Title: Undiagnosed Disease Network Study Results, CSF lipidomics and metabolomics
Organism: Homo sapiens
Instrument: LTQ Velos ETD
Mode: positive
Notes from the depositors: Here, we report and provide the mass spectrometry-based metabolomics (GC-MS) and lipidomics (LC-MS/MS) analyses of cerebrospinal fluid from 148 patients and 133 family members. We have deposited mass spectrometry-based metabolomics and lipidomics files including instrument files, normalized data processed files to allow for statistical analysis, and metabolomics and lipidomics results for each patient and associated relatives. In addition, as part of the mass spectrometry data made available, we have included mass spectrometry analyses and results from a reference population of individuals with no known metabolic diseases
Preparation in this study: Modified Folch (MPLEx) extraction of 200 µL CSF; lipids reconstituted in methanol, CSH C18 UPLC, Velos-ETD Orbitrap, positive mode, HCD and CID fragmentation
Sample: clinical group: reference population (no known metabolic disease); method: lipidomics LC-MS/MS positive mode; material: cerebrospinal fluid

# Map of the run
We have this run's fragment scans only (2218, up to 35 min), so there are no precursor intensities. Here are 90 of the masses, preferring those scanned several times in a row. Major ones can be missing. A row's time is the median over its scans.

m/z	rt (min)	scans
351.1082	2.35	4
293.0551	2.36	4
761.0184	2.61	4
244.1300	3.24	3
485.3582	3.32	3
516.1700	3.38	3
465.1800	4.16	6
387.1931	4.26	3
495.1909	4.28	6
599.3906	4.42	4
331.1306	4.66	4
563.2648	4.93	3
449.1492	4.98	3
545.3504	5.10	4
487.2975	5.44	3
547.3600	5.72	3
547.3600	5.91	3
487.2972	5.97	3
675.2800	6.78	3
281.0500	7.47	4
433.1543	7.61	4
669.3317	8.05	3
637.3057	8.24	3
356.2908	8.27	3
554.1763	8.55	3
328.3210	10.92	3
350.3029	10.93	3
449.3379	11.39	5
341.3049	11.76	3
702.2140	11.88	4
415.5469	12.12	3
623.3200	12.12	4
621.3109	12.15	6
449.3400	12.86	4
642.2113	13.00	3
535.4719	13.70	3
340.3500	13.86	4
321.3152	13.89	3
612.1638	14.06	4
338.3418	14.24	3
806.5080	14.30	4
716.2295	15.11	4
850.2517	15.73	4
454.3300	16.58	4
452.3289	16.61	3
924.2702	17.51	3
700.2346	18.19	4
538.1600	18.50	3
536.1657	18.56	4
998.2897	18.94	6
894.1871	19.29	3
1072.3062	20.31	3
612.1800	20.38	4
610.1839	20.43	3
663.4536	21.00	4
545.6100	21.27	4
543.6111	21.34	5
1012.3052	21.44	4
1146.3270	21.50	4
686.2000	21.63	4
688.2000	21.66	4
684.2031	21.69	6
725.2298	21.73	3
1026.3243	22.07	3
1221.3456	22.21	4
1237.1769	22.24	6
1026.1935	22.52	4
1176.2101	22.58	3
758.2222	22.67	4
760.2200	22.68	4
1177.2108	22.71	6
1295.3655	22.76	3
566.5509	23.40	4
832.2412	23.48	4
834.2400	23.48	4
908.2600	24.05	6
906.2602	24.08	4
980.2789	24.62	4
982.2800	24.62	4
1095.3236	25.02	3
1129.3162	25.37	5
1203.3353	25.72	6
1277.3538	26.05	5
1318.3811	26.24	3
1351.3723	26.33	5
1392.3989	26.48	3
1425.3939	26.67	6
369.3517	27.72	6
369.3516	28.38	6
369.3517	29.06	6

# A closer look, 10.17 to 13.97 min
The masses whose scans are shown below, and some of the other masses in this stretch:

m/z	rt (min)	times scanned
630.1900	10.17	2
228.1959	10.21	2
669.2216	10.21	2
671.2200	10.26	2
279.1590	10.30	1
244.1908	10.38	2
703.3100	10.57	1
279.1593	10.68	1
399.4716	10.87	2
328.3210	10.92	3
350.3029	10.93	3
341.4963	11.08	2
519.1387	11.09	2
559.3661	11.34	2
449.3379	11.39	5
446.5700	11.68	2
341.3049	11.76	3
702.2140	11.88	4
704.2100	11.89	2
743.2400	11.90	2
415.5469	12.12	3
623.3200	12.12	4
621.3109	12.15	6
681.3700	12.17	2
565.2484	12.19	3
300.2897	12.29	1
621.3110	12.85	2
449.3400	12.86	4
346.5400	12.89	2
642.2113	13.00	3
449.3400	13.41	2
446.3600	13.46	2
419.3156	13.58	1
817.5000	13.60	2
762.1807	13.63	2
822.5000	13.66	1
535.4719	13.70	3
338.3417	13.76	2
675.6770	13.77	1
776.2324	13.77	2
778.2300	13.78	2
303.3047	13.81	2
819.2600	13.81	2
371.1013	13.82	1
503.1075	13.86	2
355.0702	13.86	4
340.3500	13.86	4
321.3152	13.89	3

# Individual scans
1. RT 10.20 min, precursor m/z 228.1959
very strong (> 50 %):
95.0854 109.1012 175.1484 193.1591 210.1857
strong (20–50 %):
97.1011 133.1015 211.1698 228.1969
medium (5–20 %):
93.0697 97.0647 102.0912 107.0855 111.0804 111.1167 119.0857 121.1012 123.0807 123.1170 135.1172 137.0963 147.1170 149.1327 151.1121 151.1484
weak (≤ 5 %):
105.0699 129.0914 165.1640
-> The ion is C13H26NO2+. Confidence 1.00. Likely class: Fatty Acyls.
Peak assignments: 93.0697 = C7H9+ | 95.0854 = C7H11+ | 97.0647 = C6H9O+ | 97.1011 = C7H13+ | 102.0912 = C5H12NO+ | 105.0699 = C8H9+ | 107.0855 = C8H11+ | 109.1012 = C8H13+ | 111.0804 = C7H11O+ | 111.1167 = C8H15+ | 119.0857 = C9H11+ | 121.1012 = C9H13+ | 123.0807 = C8H11O+ | 123.1170 = C9H15+ | 129.0914 = C7H13O2+ (C6H13N lost) | 133.1015 = C10H13+ | 135.1172 = C10H15+ | 147.1170 = C11H15+ | 149.1327 = C11H17+ | 151.1121 = C10H15O+ | 151.1484 = C11H19+ (C2H7NO2 lost) | 165.1640 = C12H21+ (CH5NO2 lost) | 175.1484 = C13H19+ (2 H2O + NH3 lost) | 193.1591 = C13H21O+ (H2O + NH3 lost) | 210.1857 = C13H24NO+ (H2O lost) | 211.1698 = C13H23O2+ (NH3 lost) | 228.1969 = precursor

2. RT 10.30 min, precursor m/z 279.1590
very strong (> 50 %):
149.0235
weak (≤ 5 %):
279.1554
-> Ion C16H23O4+, likely [M+H]+ of C16H22O4; structure open. Confidence 0.91.
Candidates for C16H22O4 [M+H]+, with the chance of each: Diisobutyl phthalate, CC(C)COC(=O)c1ccccc1C(=O)OCC(C)C (21%) | Dibutyl phthalate, CCCCOC(=O)c1ccccc1C(=O)OCCCC (6%) | Octyl hydrogen phthalate, CCCCCCCCOC(=O)c1ccccc1C(=O)O (6%) | something else (67%)
Peak assignments: 149.0235 = C8H5O3+

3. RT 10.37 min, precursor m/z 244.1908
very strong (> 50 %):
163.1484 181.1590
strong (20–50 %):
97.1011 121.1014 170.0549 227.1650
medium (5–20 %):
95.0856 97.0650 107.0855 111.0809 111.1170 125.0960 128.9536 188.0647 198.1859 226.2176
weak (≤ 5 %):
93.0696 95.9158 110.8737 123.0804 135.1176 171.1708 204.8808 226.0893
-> The ion is C13H26NO3+. Confidence 1.00.
Peak assignments: 95.0856 = C7H11+ | 97.0650 = C6H9O+ | 97.1011 = C7H13+ | 107.0855 = C8H11+ | 111.0809 = C7H11O+ | 111.1170 = C8H15+ | 121.1014 = C9H13+ | 123.0804 = C8H11O+ | 125.0960 = C8H13O+ | 163.1484 = C12H19+ | 181.1590 = C12H21O+ (CH5NO2 lost) | 198.1859 = C12H24NO+ (CH2O2 lost) | 227.1650 = C13H23O3+ (NH3 lost)

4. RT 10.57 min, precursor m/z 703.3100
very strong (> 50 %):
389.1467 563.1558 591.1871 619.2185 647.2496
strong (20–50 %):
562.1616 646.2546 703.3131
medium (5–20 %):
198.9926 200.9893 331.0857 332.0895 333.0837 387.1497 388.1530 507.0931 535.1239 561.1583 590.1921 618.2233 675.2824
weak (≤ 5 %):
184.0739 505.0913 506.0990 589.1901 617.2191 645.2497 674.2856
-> Mass differences fit C2H4 to 675.2824, C4H8 to 647.2496.

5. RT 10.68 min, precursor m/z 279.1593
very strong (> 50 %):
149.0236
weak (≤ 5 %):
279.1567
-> Ion C16H23O4+, likely [M+H]+ of C16H22O4; structure open. Confidence 0.92.
Peak assignments: 149.0236 = C8H5O3+ | 279.1567 = precursor

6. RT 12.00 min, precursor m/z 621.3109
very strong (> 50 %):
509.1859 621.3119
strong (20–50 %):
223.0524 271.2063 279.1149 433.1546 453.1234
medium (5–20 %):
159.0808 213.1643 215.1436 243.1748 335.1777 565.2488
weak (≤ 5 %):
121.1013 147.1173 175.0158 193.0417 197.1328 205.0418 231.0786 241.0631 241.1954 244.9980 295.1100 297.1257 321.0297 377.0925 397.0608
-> Ion C33H51O7P2+, likely [M+H]+ of C33H50O7P2; structure open. Confidence 0.96. Likely class: Benzene and substituted derivatives.
Peak assignments: 147.1173 = C11H15+ | 159.0808 = C11H11O+ | 213.1643 = C16H21+ | 215.1436 = C15H19O+ | 241.1954 = C18H25+ | 243.1748 = C17H23O+ | 271.2063 = C19H27O+ | 377.0925 = C15H23O7P2+ | 397.0608 = C17H19O7P2+ | 433.1546 = C19H31O7P2+ | 453.1234 = C21H27O7P2+ | 509.1859 = C25H35O7P2+ | 565.2488 = C29H43O7P2+ (C4H8 lost) | 621.3119 = precursor

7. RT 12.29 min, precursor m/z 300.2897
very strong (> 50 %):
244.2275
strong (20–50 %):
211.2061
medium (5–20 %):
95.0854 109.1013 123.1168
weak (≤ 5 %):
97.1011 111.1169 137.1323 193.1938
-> Ion C18H38NO2+, likely [M+H]+ of C18H37NO2; structure open. Confidence 0.94.
Candidates for C18H37NO2 [M+H]+, with the chance of each: CCCCCCCCCCCCCC(=O)OCC(C)(C)N (in silico) (18%) | something else (82%)
Peak assignments: 95.0854 = C7H11+ | 97.1011 = C7H13+ | 109.1013 = C8H13+ | 111.1169 = C8H15+ | 123.1168 = C9H15+ | 137.1323 = C10H17+ | 211.2061 = C14H27O+ (C4H11NO lost) | 244.2275 = C14H30NO2+ (C4H8 lost)

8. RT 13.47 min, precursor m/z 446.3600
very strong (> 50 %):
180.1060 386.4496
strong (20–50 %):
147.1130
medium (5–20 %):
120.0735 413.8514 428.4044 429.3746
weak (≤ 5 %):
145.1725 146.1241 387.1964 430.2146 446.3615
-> The ion is C28H48NO3+. This scan alone may not settle the call. Much of the strong signal is not assigned to this ion.

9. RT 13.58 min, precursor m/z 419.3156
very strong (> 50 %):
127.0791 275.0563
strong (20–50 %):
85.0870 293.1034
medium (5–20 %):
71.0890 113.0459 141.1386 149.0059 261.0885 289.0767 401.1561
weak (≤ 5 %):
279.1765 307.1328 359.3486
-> Tentative composition C26H43O4+. This scan alone may not settle the call. Much of the strong signal is not assigned to this ion.

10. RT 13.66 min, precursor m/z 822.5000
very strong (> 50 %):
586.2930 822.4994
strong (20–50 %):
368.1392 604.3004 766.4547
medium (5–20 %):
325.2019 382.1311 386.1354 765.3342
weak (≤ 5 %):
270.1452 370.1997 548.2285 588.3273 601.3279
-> Ion C48H69N3NaO7+, likely [M+Na]+ of C48H69N3O7; structure open. This scan alone may not settle the call. Confidence 0.79.
Candidates for C48H69N3O7 [M+Na]+, with the chance of each: CC(C)(C)c1cc(Cn2c(=O)n(Cc3cc(C(C)(C)C)c(O)c(C(C)(C)C)c3)c(=O)n(Cc3cc(C(C)(C)C)c(O)c(C(C)(C)CO)c3)c2=O)cc(C(C)(C)C)c1O (in silico) (5%) | CC(C)(C)c1cc(Cn2c(=O)n(Cc3cc(C(C)(C)C)c(O)c(C(C)(C)C)c3)c(=O)n(C(O)c3cc(C(C)(C)C)c(O)c(C(C)(C)C)c3)c2=O)cc(C(C)(C)C)c1O (in silico) (3%) | CC(C)(C)c1cc(Cn2c(=O)n(Cc3cc(C(C)(C)C)c(O)c(C(C)(C)C)c3)c(=O)n(Cc3cc(C(C)(C)C)c(O)c(C(C)(C)C)c3O)c2=O)cc(C(C)(C)C)c1O (in silico) (3%) | something else (89%)

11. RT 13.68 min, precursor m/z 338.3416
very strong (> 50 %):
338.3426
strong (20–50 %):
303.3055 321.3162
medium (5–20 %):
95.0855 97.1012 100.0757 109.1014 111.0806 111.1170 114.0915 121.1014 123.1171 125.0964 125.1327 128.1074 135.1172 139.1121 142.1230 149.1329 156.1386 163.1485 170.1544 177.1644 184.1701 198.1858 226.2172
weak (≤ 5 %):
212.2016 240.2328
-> Tentatively the lipid FA 22:1 amide (C22H43NO, [M+H]+). Confidence 0.60.
Peak assignments: 95.0855 = C7H11+ | 97.1012 = C7H13+ | 100.0757 = C5H10NO+ | 109.1014 = C8H13+ | 111.0806 = C7H11O+ | 111.1170 = C8H15+ | 114.0915 = C6H12NO+ | 121.1014 = C9H13+ | 123.1171 = C9H15+ | 125.0964 = C8H13O+ | 125.1327 = C9H17+ | 128.1074 = C7H14NO+ | 135.1172 = C10H15+ | 139.1121 = C9H15O+ | 142.1230 = C8H16NO+ | 149.1329 = C11H17+ | 156.1386 = C9H18NO+ | 163.1485 = C12H19+ | 170.1544 = C10H20NO+ | 177.1644 = C13H21+ | 184.1701 = C11H22NO+ | 198.1858 = C12H24NO+ | 212.2016 = C13H26NO+ | 226.2172 = C14H28NO+ | 240.2328 = C15H30NO+ (C7H14 lost) | 303.3055 = C22H39+ (H2O + NH3 lost) | 321.3162 = C22H41O+ (NH3 lost) | 338.3426 = precursor

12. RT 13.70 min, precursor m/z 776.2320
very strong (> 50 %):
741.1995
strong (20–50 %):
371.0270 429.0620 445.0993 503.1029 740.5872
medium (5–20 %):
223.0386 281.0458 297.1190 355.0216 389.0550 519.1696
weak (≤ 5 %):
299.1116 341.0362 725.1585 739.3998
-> Likely siloxane background ion. This scan alone may not settle the call. Confidence 0.93.

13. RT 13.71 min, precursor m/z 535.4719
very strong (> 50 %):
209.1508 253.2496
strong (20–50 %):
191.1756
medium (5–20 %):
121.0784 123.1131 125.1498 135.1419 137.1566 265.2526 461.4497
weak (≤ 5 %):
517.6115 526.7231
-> The ion is C34H63O4+. This scan alone may not settle the call.

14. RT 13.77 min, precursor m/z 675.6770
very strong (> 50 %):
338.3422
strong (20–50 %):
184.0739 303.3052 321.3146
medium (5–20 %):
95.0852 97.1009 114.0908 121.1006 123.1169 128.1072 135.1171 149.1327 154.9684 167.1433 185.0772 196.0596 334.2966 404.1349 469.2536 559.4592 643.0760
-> Appears at about the same time as scan 11, and the two masses fit one molecule, C22H43NO, as [M+H]+ there and [2M+H]+ here. That would make the ion C44H87N2O2+.
Peak assignments: 95.0852 = C7H11+ | 97.1009 = C7H13+ | 114.0908 = C6H12NO+ | 121.1006 = C9H13+ | 123.1169 = C9H15+ | 128.1072 = C7H14NO+ | 135.1171 = C10H15+ | 149.1327 = C11H17+ | 167.1433 = C11H19O+ | 303.3052 = C22H39+ | 321.3146 = C22H41O+ | 338.3422 = C22H44NO+

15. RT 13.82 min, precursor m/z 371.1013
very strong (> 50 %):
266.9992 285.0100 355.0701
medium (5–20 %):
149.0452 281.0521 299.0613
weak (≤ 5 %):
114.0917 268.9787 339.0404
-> Likely siloxane background ion. This scan alone may not settle the call. Confidence 0.93.

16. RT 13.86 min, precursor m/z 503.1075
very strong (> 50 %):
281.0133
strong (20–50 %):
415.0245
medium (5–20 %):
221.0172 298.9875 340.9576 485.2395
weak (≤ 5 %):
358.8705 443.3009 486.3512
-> Likely siloxane background ion. This scan alone may not settle the call. Confidence 0.93.

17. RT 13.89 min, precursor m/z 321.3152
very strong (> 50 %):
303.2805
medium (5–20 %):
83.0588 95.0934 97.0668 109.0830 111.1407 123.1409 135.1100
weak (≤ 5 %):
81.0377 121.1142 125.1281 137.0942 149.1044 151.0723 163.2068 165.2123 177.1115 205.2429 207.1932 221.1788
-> The ion is C22H41O+. This scan alone may not settle the call. Much of the strong signal is not assigned to this ion.

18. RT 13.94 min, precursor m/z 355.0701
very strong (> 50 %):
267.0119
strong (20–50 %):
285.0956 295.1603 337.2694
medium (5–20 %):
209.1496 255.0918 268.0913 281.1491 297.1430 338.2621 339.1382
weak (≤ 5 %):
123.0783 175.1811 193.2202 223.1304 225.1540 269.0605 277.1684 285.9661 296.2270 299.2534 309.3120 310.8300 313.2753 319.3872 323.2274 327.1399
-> Likely siloxane background ion. This scan alone may not settle the call. Confidence 0.93.

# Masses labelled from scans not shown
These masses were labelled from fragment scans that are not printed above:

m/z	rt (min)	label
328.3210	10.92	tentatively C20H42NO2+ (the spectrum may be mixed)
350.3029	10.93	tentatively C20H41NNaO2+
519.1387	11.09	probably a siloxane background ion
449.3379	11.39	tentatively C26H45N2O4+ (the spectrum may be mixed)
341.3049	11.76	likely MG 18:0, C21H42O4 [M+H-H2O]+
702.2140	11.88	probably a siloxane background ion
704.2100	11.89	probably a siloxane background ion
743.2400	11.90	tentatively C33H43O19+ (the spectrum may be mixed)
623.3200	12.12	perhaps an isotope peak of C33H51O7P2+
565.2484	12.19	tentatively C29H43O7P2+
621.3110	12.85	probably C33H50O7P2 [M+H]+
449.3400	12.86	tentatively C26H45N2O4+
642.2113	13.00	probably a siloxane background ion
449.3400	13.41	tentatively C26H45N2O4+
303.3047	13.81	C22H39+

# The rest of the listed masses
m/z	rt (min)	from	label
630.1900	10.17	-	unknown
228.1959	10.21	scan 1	C13H26NO2+
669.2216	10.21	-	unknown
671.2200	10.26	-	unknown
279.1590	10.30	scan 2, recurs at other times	probably C16H22O4 [M+H]+ (perhaps background, or a peak's tail)
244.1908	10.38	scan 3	C13H26NO3+
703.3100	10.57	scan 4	unknown
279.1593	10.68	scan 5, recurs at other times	probably C16H22O4 [M+H]+ (perhaps background, or a peak's tail)
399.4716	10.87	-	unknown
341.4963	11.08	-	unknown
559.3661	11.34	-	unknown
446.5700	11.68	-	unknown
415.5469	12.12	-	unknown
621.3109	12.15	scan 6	probably C33H50O7P2 [M+H]+
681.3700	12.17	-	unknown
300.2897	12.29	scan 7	probably C18H37NO2 [M+H]+
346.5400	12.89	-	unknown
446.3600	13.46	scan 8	probably C28H48NO3+ (the spectrum may be mixed)
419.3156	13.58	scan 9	tentatively C26H43O4+ (the spectrum may be mixed)
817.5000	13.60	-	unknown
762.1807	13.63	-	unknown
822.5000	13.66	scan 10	probably C48H69N3O7 [M+Na]+
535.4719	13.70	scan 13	probably C34H63O4+
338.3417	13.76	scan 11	tentatively FA 22:1 amide, C22H43NO [M+H]+, usually a lab contaminant
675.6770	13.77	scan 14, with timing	probably [2M+H]+ of the molecule that gives 338.3417 (tentatively FA 22:1 amide), usually a lab contaminant
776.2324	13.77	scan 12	probably a siloxane background ion
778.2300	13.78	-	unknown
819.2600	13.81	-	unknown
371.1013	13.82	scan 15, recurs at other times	probably a siloxane background ion (perhaps background, or a peak's tail)
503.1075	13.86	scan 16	probably a siloxane background ion
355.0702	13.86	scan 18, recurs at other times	probably a siloxane background ion (perhaps background, or a peak's tail)
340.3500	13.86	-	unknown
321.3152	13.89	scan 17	probably C22H41O+ (the spectrum may be mixed)

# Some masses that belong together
- At 13.76 min, 2 masses probably come from one molecule, tentatively FA 22:1 amide (C22H43NO), usually a lab contaminant: 338.3417 [M+H]+ and 675.6770 [2M+H]+.